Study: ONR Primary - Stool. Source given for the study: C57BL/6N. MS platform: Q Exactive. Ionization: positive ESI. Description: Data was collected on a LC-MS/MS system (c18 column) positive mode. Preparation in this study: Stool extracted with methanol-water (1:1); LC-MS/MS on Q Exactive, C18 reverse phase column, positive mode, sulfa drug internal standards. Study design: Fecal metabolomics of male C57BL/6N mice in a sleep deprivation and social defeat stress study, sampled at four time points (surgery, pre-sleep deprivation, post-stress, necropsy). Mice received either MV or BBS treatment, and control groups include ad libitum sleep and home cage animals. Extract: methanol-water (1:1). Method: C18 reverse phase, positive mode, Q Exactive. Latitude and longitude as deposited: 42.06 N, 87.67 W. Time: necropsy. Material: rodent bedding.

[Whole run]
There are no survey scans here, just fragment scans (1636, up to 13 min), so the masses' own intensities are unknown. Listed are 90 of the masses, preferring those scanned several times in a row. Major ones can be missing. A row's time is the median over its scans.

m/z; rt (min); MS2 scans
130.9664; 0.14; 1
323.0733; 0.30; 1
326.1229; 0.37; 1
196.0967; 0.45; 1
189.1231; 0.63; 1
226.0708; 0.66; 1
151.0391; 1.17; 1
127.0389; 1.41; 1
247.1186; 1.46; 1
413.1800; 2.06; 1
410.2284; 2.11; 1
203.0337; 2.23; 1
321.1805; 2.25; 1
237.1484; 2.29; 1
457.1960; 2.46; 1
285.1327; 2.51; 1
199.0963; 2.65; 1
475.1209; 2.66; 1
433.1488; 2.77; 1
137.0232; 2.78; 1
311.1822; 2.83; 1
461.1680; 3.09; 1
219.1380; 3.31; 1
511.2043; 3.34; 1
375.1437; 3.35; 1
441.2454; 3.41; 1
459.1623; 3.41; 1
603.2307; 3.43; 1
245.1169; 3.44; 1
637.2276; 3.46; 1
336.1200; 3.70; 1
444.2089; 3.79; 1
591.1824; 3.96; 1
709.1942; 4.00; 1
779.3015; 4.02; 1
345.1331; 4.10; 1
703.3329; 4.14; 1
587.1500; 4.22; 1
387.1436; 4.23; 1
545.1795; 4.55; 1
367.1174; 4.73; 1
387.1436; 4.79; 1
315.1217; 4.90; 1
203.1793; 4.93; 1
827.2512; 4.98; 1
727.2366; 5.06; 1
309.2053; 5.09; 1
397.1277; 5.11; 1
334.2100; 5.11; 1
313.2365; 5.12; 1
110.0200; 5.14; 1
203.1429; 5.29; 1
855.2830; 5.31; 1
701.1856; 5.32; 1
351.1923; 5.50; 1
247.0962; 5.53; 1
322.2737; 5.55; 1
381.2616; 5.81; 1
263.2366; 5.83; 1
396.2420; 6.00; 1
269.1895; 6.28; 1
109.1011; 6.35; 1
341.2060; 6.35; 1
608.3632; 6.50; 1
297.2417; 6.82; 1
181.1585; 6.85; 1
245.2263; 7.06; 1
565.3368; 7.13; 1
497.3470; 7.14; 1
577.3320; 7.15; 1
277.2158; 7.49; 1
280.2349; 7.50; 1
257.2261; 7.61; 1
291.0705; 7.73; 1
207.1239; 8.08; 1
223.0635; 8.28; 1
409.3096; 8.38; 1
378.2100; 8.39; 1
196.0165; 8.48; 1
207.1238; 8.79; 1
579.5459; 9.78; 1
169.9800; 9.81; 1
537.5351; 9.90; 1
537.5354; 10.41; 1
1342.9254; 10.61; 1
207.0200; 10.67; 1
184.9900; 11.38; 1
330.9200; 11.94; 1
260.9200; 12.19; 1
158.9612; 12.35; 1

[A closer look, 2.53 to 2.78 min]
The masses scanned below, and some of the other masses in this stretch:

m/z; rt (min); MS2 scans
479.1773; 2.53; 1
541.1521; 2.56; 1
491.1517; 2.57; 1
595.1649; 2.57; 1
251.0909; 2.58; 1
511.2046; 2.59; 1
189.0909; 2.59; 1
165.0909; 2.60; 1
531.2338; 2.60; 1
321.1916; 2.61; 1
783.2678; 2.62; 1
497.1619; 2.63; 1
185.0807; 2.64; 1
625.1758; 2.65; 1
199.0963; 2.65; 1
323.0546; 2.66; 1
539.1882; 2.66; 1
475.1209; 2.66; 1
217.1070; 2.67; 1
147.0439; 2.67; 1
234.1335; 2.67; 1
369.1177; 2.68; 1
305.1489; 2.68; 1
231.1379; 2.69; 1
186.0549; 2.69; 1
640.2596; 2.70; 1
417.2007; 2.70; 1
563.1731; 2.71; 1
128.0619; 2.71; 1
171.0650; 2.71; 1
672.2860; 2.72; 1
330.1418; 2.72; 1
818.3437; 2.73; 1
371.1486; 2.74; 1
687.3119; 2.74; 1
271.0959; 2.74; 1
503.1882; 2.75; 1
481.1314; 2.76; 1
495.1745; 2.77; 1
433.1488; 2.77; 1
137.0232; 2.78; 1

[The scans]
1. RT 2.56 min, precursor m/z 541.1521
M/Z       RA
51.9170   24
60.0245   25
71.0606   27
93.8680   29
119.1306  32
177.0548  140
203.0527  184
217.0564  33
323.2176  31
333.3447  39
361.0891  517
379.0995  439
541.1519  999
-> Likely Sibiricose A5, COc1cc(C=CC(=O)OC2C(O)C(CO)OC2(CO)OC2OC(CO)C(O)C(O)C2O)ccc1O or a close isomer (C22H30O14, [M+Na]+). (p = 0.84). Likely class: Cinnamic acids and derivatives.
Structure candidates for C22H30O14 [M+Na]+, most likely first:
- Sibiricose A5, COc1cc(C=CC(=O)OC2C(O)C(CO)OC2(CO)OC2OC(CO)C(O)C(O)C2O)ccc1O 7%
- COc1cc(C=CC(=O)OCC2OC(CO)(OC3OC(CO)C(O)C(O)C3O)C(O)C2O)ccc1O 4%
- not listed 89%
Annotated peaks:
- 177.0548 C10H9O3+
- 203.0527 C6H12NaO6+
- 361.0891 C16H18NaO8+ loss of C6H12O6
- 379.0995 C16H20NaO9+ loss of C6H10O5
- 541.1519 C22H30NaO14+ precursor

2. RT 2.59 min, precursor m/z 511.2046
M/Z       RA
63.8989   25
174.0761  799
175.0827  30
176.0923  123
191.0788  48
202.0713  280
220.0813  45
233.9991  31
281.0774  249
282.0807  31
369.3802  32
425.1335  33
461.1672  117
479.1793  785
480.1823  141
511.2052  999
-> Neutral losses: CH4O to 479.1793. Low-mass fragments fit 174.0761 C7H12NO4+. Ranked ion formulas (unconfirmed): C25H32N2NaO8+, score 0.33.

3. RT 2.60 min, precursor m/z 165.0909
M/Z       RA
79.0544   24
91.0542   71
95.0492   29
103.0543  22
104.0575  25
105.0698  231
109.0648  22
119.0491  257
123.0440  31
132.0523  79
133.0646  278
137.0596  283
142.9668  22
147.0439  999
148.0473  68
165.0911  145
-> C10H13O2+; most likely C10H12O2 as [M+H]+. No structure assigned. (p = 0.71).
Structure candidates, most likely first:
- Isoeugenol, CC=Cc1ccc(O)c(OC)c1 as [M+H]+ 13%
- 2-methoxy-5-[(E)-prop-1-enyl]phenol, CC=Cc1ccc(OC)c(O)c1 as [M+H]+ 4%
- 4-(1-hydroxypropyl)-2-methoxyphenol, CCC(O)c1ccc(O)c(OC)c1 as [M+H-H2O]+ 3%
- not listed 80%
Annotated peaks:
- 91.0542 C7H7+ loss of C3H6O2
- 105.0698 C8H9+ loss of C2H4O2
- 119.0491 C8H7O+ loss of C2H6O
- 133.0646 C9H9O+ loss of CH4O
- 137.0596 C8H9O2+ loss of C2H4
- 165.0911 C10H13O2+ precursor

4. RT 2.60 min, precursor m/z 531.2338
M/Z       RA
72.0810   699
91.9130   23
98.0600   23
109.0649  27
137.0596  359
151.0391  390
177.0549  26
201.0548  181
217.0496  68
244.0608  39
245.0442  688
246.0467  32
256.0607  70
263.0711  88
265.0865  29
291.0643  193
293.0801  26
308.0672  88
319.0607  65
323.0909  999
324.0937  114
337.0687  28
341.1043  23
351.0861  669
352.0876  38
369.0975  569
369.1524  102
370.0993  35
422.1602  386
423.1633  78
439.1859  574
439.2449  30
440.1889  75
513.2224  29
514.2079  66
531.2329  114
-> Low-mass fragments fit 72.0810 C4H10N+.

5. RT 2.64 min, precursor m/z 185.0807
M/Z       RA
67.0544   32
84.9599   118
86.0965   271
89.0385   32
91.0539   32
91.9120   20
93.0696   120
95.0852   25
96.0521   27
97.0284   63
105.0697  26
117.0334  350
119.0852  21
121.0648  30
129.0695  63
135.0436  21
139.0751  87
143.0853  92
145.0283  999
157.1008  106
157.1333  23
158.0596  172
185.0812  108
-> Low-mass fragments fit 97.0284 C5H5O2+, 93.0696 C7H9+.

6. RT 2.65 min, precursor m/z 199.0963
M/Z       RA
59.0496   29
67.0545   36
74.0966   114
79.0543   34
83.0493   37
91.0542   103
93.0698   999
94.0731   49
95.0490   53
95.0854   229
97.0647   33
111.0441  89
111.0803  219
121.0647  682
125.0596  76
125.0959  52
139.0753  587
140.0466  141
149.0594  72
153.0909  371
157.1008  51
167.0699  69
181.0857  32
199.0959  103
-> C10H15O4+; most likely C10H14O4 as [M+H]+. No structure assigned. (p = 0.81).
Annotated peaks:
- 91.0542 C7H7+ loss of C3H8O4
- 93.0698 C7H9+ loss of C3H6O4
- 95.0490 C6H7O+ loss of C4H8O3
- 95.0854 C7H11+ loss of C3H4O4
- 111.0441 C6H7O2+ loss of C4H8O2
- 111.0803 C7H11O+ loss of C3H4O3
- 121.0647 C8H9O+ loss of C2H6O3
- 125.0596 C7H9O2+ loss of C3H6O2
- 125.0959 C8H13O+ loss of C2H2O3
- 139.0753 C8H11O2+ loss of C2H4O2
- 140.0466 C7H8O3+•
- 149.0594 C9H9O2+
- 153.0909 C9H13O2+ loss of CH2O2
- 167.0699 C9H11O3+ loss of CH4O
- 199.0959 C10H15O4+ precursor

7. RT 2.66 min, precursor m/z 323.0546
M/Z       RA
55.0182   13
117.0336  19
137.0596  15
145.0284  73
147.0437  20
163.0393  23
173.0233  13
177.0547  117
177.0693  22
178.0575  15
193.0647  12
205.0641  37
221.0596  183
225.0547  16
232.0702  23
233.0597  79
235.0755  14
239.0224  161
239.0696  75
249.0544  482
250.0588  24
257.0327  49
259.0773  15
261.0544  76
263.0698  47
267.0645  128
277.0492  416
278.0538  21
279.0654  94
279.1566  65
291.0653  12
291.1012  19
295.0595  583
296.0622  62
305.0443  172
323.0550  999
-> C18H11O6+; most likely C18H10O6 as [M+H]+. No structure assigned. (p = 0.89).
Annotated peaks:
- 145.0284 C9H5O2+ loss of C9H6O4
- 205.0641 C15H9O+ loss of C3H2O5
- 221.0596 C15H9O2+ loss of C3H2O4
- 233.0597 C16H9O2+ loss of C2H2O4
- 239.0696 C15H11O3+ loss of C3O3
- 249.0544 C16H9O3+ loss of C2H2O3
- 261.0544 C17H9O3+ loss of CH2O3
- 267.0645 C16H11O4+ loss of C2O2
- 277.0492 C17H9O4+ loss of CH2O2
- 279.0654 C17H11O4+ loss of CO2
- 295.0595 C17H11O5+ loss of CO
- 323.0550 C18H11O6+ precursor

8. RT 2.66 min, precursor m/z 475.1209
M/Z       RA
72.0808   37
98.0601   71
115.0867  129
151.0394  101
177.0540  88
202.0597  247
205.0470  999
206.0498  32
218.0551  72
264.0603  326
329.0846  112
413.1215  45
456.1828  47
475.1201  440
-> Ion formula probably C21H24NaO11+. (p = 0.53).
Annotated peaks:
- 151.0394 C8H7O3+
- 177.0540 C10H9O3+
- 202.0597 C10H11NaO3+•
- 205.0470 C9H10NaO4+
- 264.0603 C11H13NaO6+•
- 329.0846 C12H18NaO9+ loss of C9H6O2
- 413.1215 C20H22NaO8+ loss of CH2O3
- 475.1201 C21H24NaO11+ precursor

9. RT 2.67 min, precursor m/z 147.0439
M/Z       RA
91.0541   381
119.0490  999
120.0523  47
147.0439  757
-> The ion is C9H7O2+. May be an in-source fragment. (p = 1.00).
Annotated peaks:
- 91.0541 C7H7+ loss of C2O2
- 119.0490 C8H7O+ loss of CO
- 147.0439 C9H7O2+ precursor

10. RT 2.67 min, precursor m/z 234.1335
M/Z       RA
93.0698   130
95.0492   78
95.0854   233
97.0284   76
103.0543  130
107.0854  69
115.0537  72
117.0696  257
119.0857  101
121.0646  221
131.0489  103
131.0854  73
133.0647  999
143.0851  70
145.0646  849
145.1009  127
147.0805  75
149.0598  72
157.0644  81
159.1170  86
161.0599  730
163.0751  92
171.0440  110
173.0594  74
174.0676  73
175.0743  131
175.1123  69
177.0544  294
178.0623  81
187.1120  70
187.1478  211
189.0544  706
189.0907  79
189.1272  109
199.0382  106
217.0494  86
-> Ion formula probably C10H20NO5+. (p = 0.79).
Annotated peaks:
- 93.0698 C7H9+
- 95.0492 C6H7O+
- 95.0854 C7H11+ loss of C3H9NO5
- 97.0284 C5H5O2+
- 103.0543 C8H7+
- 107.0854 C8H11+
- 115.0537 C9H7+
- 117.0696 C9H9+
- 119.0857 C9H11+
- 121.0646 C8H9O+
- 131.0489 C9H7O+
- 133.0647 C9H9O+
- 145.0646 C10H9O+
- 149.0598 C9H9O2+
- 163.0751 C10H11O2+

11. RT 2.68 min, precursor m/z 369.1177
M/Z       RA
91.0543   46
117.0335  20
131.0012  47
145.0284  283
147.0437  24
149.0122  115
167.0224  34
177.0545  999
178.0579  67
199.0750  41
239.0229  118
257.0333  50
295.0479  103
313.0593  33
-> Likely 4-Feruloylquinic acid, COc1cc(C=CC(=O)OC2C(O)CC(O)(C(=O)O)CC2O)ccc1O or a close isomer (C17H20O9, [M+H]+). (p = 0.72).
Annotated peaks:
- 91.0543 C7H7+
- 145.0284 C9H5O2+
- 177.0545 C10H9O3+ loss of C7H12O6
- 199.0750 C13H11O2+ loss of C4H10O7

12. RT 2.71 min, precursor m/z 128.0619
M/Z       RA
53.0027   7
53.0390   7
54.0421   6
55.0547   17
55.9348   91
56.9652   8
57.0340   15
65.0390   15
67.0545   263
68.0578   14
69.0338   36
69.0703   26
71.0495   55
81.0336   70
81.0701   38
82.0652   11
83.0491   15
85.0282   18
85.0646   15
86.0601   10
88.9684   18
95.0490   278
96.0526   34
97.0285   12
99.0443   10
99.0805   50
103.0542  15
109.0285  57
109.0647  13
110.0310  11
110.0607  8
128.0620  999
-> Low-mass fragments fit 67.0545 C5H7+, 65.0390 C5H5+.

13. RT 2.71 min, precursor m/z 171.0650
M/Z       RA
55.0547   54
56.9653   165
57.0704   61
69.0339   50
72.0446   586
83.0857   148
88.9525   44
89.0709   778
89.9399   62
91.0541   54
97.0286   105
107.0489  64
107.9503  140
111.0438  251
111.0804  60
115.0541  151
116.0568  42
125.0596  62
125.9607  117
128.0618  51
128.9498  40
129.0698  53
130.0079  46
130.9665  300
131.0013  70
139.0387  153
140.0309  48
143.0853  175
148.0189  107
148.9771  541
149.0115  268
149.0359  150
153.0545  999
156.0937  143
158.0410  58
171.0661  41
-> Ion formula probably C8H11O4+.

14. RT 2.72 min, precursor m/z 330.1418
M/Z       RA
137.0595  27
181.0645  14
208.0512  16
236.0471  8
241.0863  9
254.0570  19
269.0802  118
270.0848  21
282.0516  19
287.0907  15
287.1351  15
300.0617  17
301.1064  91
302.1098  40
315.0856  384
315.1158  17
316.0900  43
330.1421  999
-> Ion formula probably C15H21N3NaO4+. Another ion of the same compound would help confirm this.

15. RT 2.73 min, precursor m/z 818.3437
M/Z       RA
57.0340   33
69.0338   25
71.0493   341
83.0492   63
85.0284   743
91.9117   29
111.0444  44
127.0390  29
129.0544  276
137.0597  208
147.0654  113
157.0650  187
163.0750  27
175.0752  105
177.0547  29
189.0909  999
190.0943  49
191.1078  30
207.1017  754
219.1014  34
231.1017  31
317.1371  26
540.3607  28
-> Low-mass fragments fit 147.0654 C6H11O4+, 137.0597 C8H9O2+, 129.0544 C6H9O3+, 85.0284 C4H5O2+, 83.0492 C5H7O+, 71.0493 C4H7O+.

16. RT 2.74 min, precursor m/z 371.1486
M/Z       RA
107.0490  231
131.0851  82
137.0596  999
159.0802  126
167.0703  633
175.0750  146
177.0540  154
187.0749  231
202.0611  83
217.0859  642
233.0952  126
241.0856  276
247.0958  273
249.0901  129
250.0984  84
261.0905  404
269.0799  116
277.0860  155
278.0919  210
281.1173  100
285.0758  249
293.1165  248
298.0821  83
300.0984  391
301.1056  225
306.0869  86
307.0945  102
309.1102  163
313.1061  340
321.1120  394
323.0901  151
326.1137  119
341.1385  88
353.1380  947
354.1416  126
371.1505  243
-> Tentatively Medioresil, COc1cc(C2OCC3C(c4cc(OC)c(O)c(OC)c4)OCC23)ccc1O (C21H24O7, [M+H-H2O]+). (p = 0.51).
Structure candidates for C21H24O7 [M+H-H2O]+, most likely first:
- Medioresil, COc1cc(C2OCC3C(c4cc(OC)c(O)c(OC)c4)OCC23)ccc1O 51%
- not listed 49%
Annotated peaks:
- 107.0490 C7H7O+
- 131.0851 C10H11+
- 137.0596 C8H9O2+
- 159.0802 C11H11O+
- 167.0703 C9H11O3+
- 175.0750 C11H11O2+ loss of C10H12O4
- 177.0540 C10H9O3+ loss of C11H14O3
- 187.0749 C12H11O2+ loss of C9H12O4
- 217.0859 C13H13O3+ loss of C8H10O3
- 233.0952 C17H13O+ loss of C4H10O5
- 241.0856 C15H13O3+ loss of C6H10O3
- 247.0958 C14H15O4+ loss of C7H8O2
- 249.0901 C17H13O2+ loss of C4H10O4
- 261.0905 C18H13O2+
- 269.0799 C16H13O4+ loss of C5H10O2
- 277.0860 C18H13O3+
- 281.1173 C18H17O3+ loss of C3H6O3
- 285.0758 C16H13O5+ loss of C5H10O
- 293.1165 C19H17O3+ loss of C2H6O3
- 300.0984 C17H16O5+•
- 313.1061 C18H17O5+ loss of C3H6O
- 321.1120 C20H17O4+
- 323.0901 C19H15O5+
- 326.1137 C19H18O5+•
- 341.1385 C20H21O5+ loss of CH2O
- 353.1380 C21H21O5+ loss of H2O
- 371.1505 C21H23O6+ precursor

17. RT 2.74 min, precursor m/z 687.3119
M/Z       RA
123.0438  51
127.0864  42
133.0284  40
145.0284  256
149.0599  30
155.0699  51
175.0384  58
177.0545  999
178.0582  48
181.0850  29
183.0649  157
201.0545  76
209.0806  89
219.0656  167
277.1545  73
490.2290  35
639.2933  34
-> Low-mass fragments fit 155.0699 C8H11O3+, 123.0438 C7H7O2+. Ranked ion formulas (unconfirmed): C35H47N2O12+, score 0.14.

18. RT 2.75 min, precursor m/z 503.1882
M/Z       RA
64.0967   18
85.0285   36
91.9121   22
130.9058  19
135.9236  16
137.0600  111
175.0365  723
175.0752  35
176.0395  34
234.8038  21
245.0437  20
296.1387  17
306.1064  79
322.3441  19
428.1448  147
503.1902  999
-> Ion formula probably C24H32NaO10+. (p = 0.57).
Annotated peaks:
- 85.0285 C4H5O2+
- 137.0600 C8H9O2+
- 175.0365 C8H8NaO3+
- 175.0752 C11H11O2+
- 306.1064 C14H19NaO6+•
- 503.1902 C24H32NaO10+ precursor

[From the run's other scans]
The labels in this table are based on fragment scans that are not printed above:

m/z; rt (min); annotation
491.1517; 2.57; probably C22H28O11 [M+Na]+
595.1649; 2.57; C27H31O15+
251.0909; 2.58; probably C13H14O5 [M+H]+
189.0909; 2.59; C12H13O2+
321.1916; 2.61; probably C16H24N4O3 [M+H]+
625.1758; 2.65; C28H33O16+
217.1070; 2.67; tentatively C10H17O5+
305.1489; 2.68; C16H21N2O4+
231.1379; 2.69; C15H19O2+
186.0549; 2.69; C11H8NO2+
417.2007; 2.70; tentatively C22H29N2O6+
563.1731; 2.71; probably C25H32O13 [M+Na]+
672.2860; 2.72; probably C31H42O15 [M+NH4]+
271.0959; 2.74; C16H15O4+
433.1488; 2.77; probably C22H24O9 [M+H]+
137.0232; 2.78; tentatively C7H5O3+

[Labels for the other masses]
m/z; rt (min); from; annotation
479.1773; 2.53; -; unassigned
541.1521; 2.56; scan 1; likely Sibiricose A5 or an isomer, C22H30O14 [M+Na]+
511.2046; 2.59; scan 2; unassigned
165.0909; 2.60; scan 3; probably C10H12O2 [M+H]+
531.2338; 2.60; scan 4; unassigned
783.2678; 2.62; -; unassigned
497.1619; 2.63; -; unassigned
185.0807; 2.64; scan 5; unassigned
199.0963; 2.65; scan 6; probably C10H14O4 [M+H]+
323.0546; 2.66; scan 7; probably C18H10O6 [M+H]+
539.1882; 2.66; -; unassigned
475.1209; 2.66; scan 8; tentatively C21H24NaO11+
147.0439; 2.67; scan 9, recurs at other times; C9H7O2+ (perhaps background, or a peak's tail)
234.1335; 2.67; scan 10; tentatively C10H20NO5+
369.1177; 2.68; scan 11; likely 4-Feruloylquinic acid or an isomer, C17H20O9 [M+H]+
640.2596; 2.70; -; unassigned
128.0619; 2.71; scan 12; unassigned
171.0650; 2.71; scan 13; tentatively C8H11O4+
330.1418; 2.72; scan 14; tentatively C15H21N3NaO4+
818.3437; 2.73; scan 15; unassigned
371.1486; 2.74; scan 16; tentatively Medioresil, C21H24O7 [M+H-H2O]+
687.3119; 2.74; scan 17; unassigned
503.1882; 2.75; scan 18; tentatively C24H32NaO10+
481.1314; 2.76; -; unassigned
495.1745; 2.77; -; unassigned